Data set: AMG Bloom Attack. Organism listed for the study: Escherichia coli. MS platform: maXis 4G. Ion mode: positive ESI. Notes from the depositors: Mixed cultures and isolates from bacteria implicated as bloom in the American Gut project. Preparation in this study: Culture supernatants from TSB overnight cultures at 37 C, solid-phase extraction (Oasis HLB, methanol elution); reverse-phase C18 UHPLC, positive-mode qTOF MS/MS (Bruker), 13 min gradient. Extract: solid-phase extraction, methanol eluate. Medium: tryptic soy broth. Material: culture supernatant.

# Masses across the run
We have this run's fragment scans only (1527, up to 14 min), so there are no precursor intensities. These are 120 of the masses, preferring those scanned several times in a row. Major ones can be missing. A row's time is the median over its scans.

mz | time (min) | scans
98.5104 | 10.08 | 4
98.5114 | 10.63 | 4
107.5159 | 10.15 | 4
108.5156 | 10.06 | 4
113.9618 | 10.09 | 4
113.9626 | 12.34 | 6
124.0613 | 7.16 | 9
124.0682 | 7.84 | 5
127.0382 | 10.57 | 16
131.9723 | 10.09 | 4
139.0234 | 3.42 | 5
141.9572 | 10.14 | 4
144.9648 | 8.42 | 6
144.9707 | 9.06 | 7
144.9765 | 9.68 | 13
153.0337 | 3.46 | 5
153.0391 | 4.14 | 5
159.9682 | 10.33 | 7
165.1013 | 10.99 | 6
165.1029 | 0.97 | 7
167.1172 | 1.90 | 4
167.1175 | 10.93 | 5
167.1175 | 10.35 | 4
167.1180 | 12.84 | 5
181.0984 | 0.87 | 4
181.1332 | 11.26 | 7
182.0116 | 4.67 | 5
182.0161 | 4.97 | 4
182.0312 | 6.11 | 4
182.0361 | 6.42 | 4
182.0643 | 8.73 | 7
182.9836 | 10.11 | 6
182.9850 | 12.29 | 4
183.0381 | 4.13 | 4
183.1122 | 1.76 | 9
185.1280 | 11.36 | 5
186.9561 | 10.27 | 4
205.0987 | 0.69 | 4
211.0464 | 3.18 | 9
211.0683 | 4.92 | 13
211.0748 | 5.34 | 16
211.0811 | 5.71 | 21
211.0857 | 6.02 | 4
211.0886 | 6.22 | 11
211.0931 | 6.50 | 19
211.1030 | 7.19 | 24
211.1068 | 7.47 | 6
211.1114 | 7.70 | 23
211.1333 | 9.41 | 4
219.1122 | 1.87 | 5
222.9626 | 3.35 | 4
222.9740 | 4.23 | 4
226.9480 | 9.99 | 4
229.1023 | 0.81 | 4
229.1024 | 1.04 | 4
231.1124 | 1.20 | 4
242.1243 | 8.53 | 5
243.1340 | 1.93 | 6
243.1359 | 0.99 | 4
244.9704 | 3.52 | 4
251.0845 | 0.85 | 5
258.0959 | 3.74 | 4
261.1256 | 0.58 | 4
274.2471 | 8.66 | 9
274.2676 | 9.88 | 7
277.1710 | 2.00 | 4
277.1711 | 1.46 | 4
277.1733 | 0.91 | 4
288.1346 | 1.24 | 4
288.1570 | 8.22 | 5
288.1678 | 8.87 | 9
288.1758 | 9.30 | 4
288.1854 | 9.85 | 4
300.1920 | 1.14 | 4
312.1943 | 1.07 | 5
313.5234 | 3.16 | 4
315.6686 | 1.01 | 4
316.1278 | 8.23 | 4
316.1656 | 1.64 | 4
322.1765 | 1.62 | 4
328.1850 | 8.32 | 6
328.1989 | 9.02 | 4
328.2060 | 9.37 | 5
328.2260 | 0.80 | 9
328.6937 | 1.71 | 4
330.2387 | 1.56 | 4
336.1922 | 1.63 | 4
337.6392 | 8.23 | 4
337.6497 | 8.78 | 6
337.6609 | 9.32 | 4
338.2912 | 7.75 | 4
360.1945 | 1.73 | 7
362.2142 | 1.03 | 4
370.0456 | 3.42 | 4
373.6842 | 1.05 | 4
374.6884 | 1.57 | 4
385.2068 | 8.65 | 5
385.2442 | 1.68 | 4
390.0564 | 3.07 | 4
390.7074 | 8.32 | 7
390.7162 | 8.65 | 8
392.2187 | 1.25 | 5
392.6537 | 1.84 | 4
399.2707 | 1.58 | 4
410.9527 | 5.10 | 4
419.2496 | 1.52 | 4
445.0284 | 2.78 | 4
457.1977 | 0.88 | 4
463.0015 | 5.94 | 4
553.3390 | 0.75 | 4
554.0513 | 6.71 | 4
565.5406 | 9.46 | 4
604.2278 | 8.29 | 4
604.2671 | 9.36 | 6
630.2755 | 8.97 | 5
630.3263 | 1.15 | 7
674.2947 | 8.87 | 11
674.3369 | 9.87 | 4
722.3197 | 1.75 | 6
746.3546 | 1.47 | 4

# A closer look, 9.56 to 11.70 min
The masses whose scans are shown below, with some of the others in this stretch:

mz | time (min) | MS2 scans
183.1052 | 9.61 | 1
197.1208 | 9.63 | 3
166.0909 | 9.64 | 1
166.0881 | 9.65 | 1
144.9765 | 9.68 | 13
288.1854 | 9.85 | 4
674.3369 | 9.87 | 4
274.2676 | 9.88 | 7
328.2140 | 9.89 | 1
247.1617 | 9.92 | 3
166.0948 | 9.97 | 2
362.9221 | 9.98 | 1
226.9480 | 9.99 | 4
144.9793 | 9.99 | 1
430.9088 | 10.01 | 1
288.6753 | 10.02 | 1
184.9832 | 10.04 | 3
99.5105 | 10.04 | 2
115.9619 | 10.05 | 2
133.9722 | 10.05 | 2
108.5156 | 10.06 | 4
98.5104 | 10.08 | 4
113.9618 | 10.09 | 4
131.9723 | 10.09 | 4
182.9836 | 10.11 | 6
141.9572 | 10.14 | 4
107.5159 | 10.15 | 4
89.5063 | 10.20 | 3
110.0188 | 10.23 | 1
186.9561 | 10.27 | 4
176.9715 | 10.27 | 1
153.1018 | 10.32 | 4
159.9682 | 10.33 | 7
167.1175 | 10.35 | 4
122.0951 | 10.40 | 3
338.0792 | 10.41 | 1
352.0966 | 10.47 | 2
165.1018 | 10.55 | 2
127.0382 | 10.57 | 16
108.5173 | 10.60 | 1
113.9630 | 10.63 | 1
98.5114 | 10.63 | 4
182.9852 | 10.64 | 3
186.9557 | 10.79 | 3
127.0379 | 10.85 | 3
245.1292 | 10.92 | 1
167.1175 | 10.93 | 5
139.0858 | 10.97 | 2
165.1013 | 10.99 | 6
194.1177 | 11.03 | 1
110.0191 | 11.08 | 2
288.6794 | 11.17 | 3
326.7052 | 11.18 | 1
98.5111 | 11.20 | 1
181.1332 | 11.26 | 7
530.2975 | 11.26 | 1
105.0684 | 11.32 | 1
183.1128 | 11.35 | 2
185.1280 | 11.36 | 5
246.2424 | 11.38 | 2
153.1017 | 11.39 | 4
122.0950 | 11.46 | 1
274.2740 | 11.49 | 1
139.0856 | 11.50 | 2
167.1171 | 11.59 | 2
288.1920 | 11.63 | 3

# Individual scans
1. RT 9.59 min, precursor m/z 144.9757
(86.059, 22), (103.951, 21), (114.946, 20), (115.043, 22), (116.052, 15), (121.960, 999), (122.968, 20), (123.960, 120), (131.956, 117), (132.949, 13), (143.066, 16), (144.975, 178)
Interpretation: Likely inorganic or metal-containing ion. This scan alone may not settle the call.

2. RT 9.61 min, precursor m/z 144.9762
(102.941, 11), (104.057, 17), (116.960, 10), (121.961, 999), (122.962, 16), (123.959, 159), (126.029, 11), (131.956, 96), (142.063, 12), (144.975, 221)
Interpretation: Likely inorganic or metal-containing ion.

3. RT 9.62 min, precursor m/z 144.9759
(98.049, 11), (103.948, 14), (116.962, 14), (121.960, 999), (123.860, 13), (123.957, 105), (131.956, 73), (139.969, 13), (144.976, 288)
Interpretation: Likely inorganic or metal-containing ion.

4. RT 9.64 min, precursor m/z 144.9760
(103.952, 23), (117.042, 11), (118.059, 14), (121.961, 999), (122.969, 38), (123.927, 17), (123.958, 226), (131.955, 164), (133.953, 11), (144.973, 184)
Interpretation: Likely inorganic or metal-containing ion.

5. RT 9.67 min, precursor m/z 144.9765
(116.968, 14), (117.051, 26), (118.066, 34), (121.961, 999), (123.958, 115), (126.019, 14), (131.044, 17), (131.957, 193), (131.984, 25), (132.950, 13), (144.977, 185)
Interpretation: Likely inorganic or metal-containing ion. This scan alone may not settle the call.

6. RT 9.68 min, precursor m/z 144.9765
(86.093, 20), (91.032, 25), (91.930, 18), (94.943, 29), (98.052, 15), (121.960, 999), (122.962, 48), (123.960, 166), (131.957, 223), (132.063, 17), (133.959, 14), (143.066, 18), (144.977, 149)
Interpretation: Likely inorganic or metal-containing ion.

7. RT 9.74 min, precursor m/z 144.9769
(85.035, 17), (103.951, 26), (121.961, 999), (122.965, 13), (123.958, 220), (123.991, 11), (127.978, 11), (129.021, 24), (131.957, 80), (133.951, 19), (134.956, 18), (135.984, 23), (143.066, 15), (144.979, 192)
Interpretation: Likely inorganic or metal-containing ion.

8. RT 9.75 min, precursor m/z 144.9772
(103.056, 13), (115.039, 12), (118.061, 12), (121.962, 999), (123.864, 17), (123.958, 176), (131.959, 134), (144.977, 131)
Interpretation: Likely inorganic or metal-containing ion. This scan alone may not settle the call.

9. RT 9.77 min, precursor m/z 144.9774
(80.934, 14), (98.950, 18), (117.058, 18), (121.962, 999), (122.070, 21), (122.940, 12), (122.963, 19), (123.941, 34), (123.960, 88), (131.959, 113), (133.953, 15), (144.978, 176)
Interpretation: Likely inorganic or metal-containing ion.

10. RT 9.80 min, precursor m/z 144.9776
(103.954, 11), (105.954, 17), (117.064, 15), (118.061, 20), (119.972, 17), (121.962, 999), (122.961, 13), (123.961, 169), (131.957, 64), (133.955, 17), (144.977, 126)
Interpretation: Likely inorganic or metal-containing ion.

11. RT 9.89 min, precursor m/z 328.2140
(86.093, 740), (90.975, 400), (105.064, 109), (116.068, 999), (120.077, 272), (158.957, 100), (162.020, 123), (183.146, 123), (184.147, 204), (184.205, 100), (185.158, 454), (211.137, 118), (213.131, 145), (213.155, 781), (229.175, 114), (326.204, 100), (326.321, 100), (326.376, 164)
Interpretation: By mass alone: 105.064 C3H9N2O2+.

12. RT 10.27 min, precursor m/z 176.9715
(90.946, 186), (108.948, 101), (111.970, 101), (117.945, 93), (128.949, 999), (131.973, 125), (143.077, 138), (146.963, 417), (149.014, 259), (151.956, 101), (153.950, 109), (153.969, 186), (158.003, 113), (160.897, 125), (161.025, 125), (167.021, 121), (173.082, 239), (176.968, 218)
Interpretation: Tentative composition CH7O6P2+. Much of the strong signal is not assigned to this ion.

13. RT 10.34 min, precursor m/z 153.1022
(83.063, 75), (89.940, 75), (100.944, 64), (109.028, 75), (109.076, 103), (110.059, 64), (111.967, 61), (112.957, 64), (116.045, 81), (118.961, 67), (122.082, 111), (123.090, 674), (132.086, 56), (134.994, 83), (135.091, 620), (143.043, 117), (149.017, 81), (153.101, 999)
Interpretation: Likely formula C8H12N2O ([M+H]+, ion C8H13N2O+).
Annotated peaks:
  109.076 = C6H9N2+ loss of C2H4O
  110.059 = C6H8NO+ loss of C2H5N
  123.090 = C7H11N2+ loss of CH2O
  135.091 = C8H11N2+ loss of H2O
  153.101 = precursor

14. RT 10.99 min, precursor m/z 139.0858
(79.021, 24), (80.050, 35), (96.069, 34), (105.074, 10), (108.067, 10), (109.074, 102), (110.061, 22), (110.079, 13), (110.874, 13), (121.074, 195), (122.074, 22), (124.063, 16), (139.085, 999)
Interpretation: The ion is C7H11N2O+.
Annotated peaks:
  80.050 = C5H6N+ loss of C2H5NO
  109.074 = C6H9N2+ loss of CH2O
  110.061 = C6H8NO+ loss of CH3N
  121.074 = C7H9N2+ loss of H2O
  139.085 = precursor

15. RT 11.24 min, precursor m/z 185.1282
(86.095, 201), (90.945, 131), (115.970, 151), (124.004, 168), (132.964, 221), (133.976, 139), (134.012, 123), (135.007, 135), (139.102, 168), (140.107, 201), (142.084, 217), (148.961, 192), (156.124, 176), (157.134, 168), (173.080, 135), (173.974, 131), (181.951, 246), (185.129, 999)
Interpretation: Tentative composition C9H17N2O2+. This scan alone may not settle the call. Much of the strong signal is not assigned to this ion.

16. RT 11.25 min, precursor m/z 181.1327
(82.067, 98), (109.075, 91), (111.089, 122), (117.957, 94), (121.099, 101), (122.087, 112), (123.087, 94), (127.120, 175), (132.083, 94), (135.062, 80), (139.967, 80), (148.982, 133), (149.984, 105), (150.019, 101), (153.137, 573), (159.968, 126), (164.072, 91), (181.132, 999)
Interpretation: Tentative composition C10H17N2O+. This scan alone may not settle the call.

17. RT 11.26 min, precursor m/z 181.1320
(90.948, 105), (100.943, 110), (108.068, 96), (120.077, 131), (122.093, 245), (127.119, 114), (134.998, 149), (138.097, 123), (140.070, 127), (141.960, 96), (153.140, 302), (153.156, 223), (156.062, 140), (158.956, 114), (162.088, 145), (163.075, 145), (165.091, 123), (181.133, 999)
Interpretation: Tentative composition C10H17N2O+. This scan alone may not settle the call. Much of the strong signal is not assigned to this ion.

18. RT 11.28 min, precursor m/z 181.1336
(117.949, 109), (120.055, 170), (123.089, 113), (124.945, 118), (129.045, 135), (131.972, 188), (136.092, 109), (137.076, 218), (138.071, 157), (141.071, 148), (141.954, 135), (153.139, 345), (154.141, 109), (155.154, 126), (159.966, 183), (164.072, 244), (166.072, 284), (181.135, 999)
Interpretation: Tentative composition C10H17N2O+. Much of the strong signal is not assigned to this ion.

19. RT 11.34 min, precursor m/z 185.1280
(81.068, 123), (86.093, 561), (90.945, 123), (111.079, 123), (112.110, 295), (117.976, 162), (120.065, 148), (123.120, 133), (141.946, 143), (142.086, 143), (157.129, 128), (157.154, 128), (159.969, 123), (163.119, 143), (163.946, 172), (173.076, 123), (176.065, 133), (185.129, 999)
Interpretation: Tentative composition C9H17N2O2+. This scan alone may not settle the call. Much of the strong signal is not assigned to this ion.

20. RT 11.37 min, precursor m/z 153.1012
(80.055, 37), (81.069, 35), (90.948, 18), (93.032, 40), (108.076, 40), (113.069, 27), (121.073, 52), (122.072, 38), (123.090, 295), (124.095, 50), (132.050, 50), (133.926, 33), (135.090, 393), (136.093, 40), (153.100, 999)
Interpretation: Likely formula C8H12N2O ([M+H]+, ion C8H13N2O+).
Annotated peaks:
  81.069 = C6H9+ loss of C2H4N2O
  93.032 = C6H5O+ loss of C2H8N2
  123.090 = C7H11N2+ loss of CH2O
  135.090 = C8H11N2+ loss of H2O
  153.100 = precursor

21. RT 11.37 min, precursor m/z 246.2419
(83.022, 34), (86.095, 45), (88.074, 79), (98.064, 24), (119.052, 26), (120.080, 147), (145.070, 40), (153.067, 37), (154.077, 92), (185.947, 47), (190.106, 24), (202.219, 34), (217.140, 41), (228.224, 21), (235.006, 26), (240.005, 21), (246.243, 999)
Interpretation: The ion is C14H32NO2+. This scan alone may not settle the call.

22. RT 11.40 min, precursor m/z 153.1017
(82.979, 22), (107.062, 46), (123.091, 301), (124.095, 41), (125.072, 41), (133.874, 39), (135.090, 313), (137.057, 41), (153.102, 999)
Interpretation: Likely formula C8H12N2O ([M+H]+, ion C8H13N2O+).
Annotated peaks:
  123.091 = C7H11N2+ loss of CH2O
  125.072 = C6H9N2O+ loss of C2H4
  135.090 = C8H11N2+ loss of H2O
  153.102 = precursor

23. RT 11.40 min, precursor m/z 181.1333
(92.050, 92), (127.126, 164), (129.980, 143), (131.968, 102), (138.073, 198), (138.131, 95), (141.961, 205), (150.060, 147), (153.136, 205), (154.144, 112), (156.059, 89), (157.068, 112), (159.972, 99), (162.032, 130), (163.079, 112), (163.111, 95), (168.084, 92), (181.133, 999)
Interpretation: Tentative composition C10H17N2O+. This scan alone may not settle the call.

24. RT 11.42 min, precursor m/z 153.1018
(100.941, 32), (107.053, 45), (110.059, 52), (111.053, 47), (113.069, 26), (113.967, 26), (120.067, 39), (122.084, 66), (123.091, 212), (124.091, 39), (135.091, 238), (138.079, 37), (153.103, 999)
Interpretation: Likely formula C8H12N2O ([M+H]+, ion C8H13N2O+).
Annotated peaks:
  110.059 = C6H8NO+ loss of C2H5N
  111.053 = C5H7N2O+ loss of C3H6
  113.069 = C5H9N2O+ loss of C3H4
  123.091 = C7H11N2+ loss of CH2O
  135.091 = C8H11N2+ loss of H2O
  153.103 = precursor

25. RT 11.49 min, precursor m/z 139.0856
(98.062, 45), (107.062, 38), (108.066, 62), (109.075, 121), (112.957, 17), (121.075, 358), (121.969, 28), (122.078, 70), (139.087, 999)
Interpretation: Likely formula C7H10N2O ([M+H]+, ion C7H11N2O+).
Structure candidates for C7H10N2O [M+H]+, most likely first:
  2-(3-methylpyrazin-2-yl)ethanol, Cc1nccnc1CCO 15%
  2-(6-methylpyrazin-2-yl)ethanol, Cc1cncc(CCO)n1 15%
  2-(5-methylpyrazin-2-yl)ethanol, Cc1cnc(CCO)cn1 5%
  3-(2-methyl-1H-imidazol-5-yl)prop-2-en-1-ol, Cc1ncc(C=CCO)[nH]1 3%
  other 62%
Annotated peaks:
  109.075 = C6H9N2+ loss of CH2O
  121.075 = C7H9N2+ loss of H2O
  139.087 = precursor

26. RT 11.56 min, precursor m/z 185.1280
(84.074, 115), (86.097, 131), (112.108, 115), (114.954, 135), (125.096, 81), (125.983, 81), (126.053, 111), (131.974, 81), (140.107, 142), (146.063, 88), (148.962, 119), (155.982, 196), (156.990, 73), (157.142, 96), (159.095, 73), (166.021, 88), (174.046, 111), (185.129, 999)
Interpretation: Tentative composition C9H17N2O2+. This scan alone may not settle the call.

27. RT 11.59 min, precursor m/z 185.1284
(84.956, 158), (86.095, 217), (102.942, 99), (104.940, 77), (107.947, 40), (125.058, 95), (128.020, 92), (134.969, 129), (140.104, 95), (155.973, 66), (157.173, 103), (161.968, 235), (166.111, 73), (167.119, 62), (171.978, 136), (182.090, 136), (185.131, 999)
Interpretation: By mass alone: 167.119 C9H15N2O+, 86.095 C5H12N+. Commonly read as 86.095 (leucine or isoleucine immonium), though other structures fit.

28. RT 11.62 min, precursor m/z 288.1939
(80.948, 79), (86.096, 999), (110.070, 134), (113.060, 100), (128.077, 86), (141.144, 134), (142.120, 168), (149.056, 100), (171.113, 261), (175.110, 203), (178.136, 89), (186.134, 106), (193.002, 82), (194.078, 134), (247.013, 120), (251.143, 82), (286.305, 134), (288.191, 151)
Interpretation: By mass alone: 86.096 C5H12N+. Commonly read as 86.096 (leucine or isoleucine immonium), though other structures fit. Candidate ion formulas, none certain: C18H26NO2+ 0.19.

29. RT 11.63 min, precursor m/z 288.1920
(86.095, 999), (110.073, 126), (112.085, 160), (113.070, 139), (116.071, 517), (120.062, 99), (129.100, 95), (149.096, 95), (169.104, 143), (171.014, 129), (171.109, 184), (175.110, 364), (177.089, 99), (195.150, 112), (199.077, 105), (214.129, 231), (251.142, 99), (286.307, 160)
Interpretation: By mass alone: 116.071 C5H10NO2+, 86.095 C5H12N+. Commonly read as 86.095 (leucine or isoleucine immonium), though other structures fit. Candidate ion formulas, none certain: C13H26N3O4+ 0.13.

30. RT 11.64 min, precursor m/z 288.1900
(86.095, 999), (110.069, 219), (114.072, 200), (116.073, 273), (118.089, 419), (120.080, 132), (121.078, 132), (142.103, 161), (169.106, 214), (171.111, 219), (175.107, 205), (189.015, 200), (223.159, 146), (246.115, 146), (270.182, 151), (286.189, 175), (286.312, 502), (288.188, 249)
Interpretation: By mass alone: 86.095 C5H12N+. Commonly read as 86.095 (leucine or isoleucine immonium), though other structures fit.

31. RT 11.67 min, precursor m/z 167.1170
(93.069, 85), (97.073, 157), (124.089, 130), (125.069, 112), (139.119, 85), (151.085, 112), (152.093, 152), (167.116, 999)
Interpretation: Tentative composition C9H15N2O+. This scan alone may not settle the call.
Annotated peaks:
  93.069 = C7H9+ loss of C2H6N2O
  125.069 = C6H9N2O+ loss of C3H6
  151.085 = C8H11N2O+ loss of CH4
  167.116 = precursor

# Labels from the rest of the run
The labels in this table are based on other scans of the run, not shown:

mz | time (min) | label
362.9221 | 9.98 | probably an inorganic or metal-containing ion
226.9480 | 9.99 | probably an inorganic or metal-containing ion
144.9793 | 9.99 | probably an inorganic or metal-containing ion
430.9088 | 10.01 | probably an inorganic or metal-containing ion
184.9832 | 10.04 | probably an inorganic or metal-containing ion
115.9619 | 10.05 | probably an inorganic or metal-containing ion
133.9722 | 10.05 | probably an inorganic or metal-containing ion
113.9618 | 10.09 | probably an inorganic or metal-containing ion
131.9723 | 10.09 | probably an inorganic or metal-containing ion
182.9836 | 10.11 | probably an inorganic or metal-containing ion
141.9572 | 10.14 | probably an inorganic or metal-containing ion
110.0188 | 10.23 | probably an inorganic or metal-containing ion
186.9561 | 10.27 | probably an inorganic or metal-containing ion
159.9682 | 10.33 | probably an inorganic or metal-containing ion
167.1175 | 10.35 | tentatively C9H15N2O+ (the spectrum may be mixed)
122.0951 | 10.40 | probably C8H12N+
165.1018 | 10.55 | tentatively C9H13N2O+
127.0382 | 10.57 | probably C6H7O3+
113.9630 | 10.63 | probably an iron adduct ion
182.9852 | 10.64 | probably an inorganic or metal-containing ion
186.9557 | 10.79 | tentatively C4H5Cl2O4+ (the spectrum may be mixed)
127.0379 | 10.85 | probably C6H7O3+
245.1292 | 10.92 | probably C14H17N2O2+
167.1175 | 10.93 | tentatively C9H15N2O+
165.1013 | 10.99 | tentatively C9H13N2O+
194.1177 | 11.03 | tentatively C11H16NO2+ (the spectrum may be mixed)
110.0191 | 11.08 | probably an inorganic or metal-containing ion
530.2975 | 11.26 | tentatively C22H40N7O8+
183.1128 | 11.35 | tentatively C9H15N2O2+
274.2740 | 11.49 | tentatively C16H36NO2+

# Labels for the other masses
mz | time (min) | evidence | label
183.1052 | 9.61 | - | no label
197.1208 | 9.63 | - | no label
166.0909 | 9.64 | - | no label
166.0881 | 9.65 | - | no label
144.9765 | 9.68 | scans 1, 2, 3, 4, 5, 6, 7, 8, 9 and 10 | probably an inorganic or metal-containing ion
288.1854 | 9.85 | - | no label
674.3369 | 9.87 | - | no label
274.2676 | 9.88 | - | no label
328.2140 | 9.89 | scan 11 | no label
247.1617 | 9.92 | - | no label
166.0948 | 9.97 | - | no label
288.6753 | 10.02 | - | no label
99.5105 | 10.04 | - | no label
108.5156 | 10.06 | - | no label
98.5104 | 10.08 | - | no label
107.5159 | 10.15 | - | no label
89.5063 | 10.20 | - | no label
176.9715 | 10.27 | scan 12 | tentatively CH7O6P2+ (the spectrum may be mixed)
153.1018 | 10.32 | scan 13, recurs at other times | probably C8H12N2O [M+H]+ (perhaps background, or a peak's tail)
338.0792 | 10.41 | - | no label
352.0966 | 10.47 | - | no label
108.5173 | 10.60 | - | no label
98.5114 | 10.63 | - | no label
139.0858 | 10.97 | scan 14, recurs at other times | C7H11N2O+ (perhaps background, or a peak's tail)
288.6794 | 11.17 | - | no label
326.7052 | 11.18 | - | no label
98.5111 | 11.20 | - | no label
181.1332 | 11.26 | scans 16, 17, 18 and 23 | tentatively C10H17N2O+
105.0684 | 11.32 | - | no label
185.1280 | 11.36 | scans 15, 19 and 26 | tentatively C9H17N2O2+ (the spectrum may be mixed)
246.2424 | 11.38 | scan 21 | probably C14H32NO2+
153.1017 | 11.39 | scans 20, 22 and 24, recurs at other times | probably C8H12N2O [M+H]+ (perhaps background, or a peak's tail)
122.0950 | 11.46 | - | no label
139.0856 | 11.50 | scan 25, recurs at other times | probably C7H10N2O [M+H]+ (perhaps background, or a peak's tail)
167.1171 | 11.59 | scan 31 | tentatively C9H15N2O+
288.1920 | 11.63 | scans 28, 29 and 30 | no label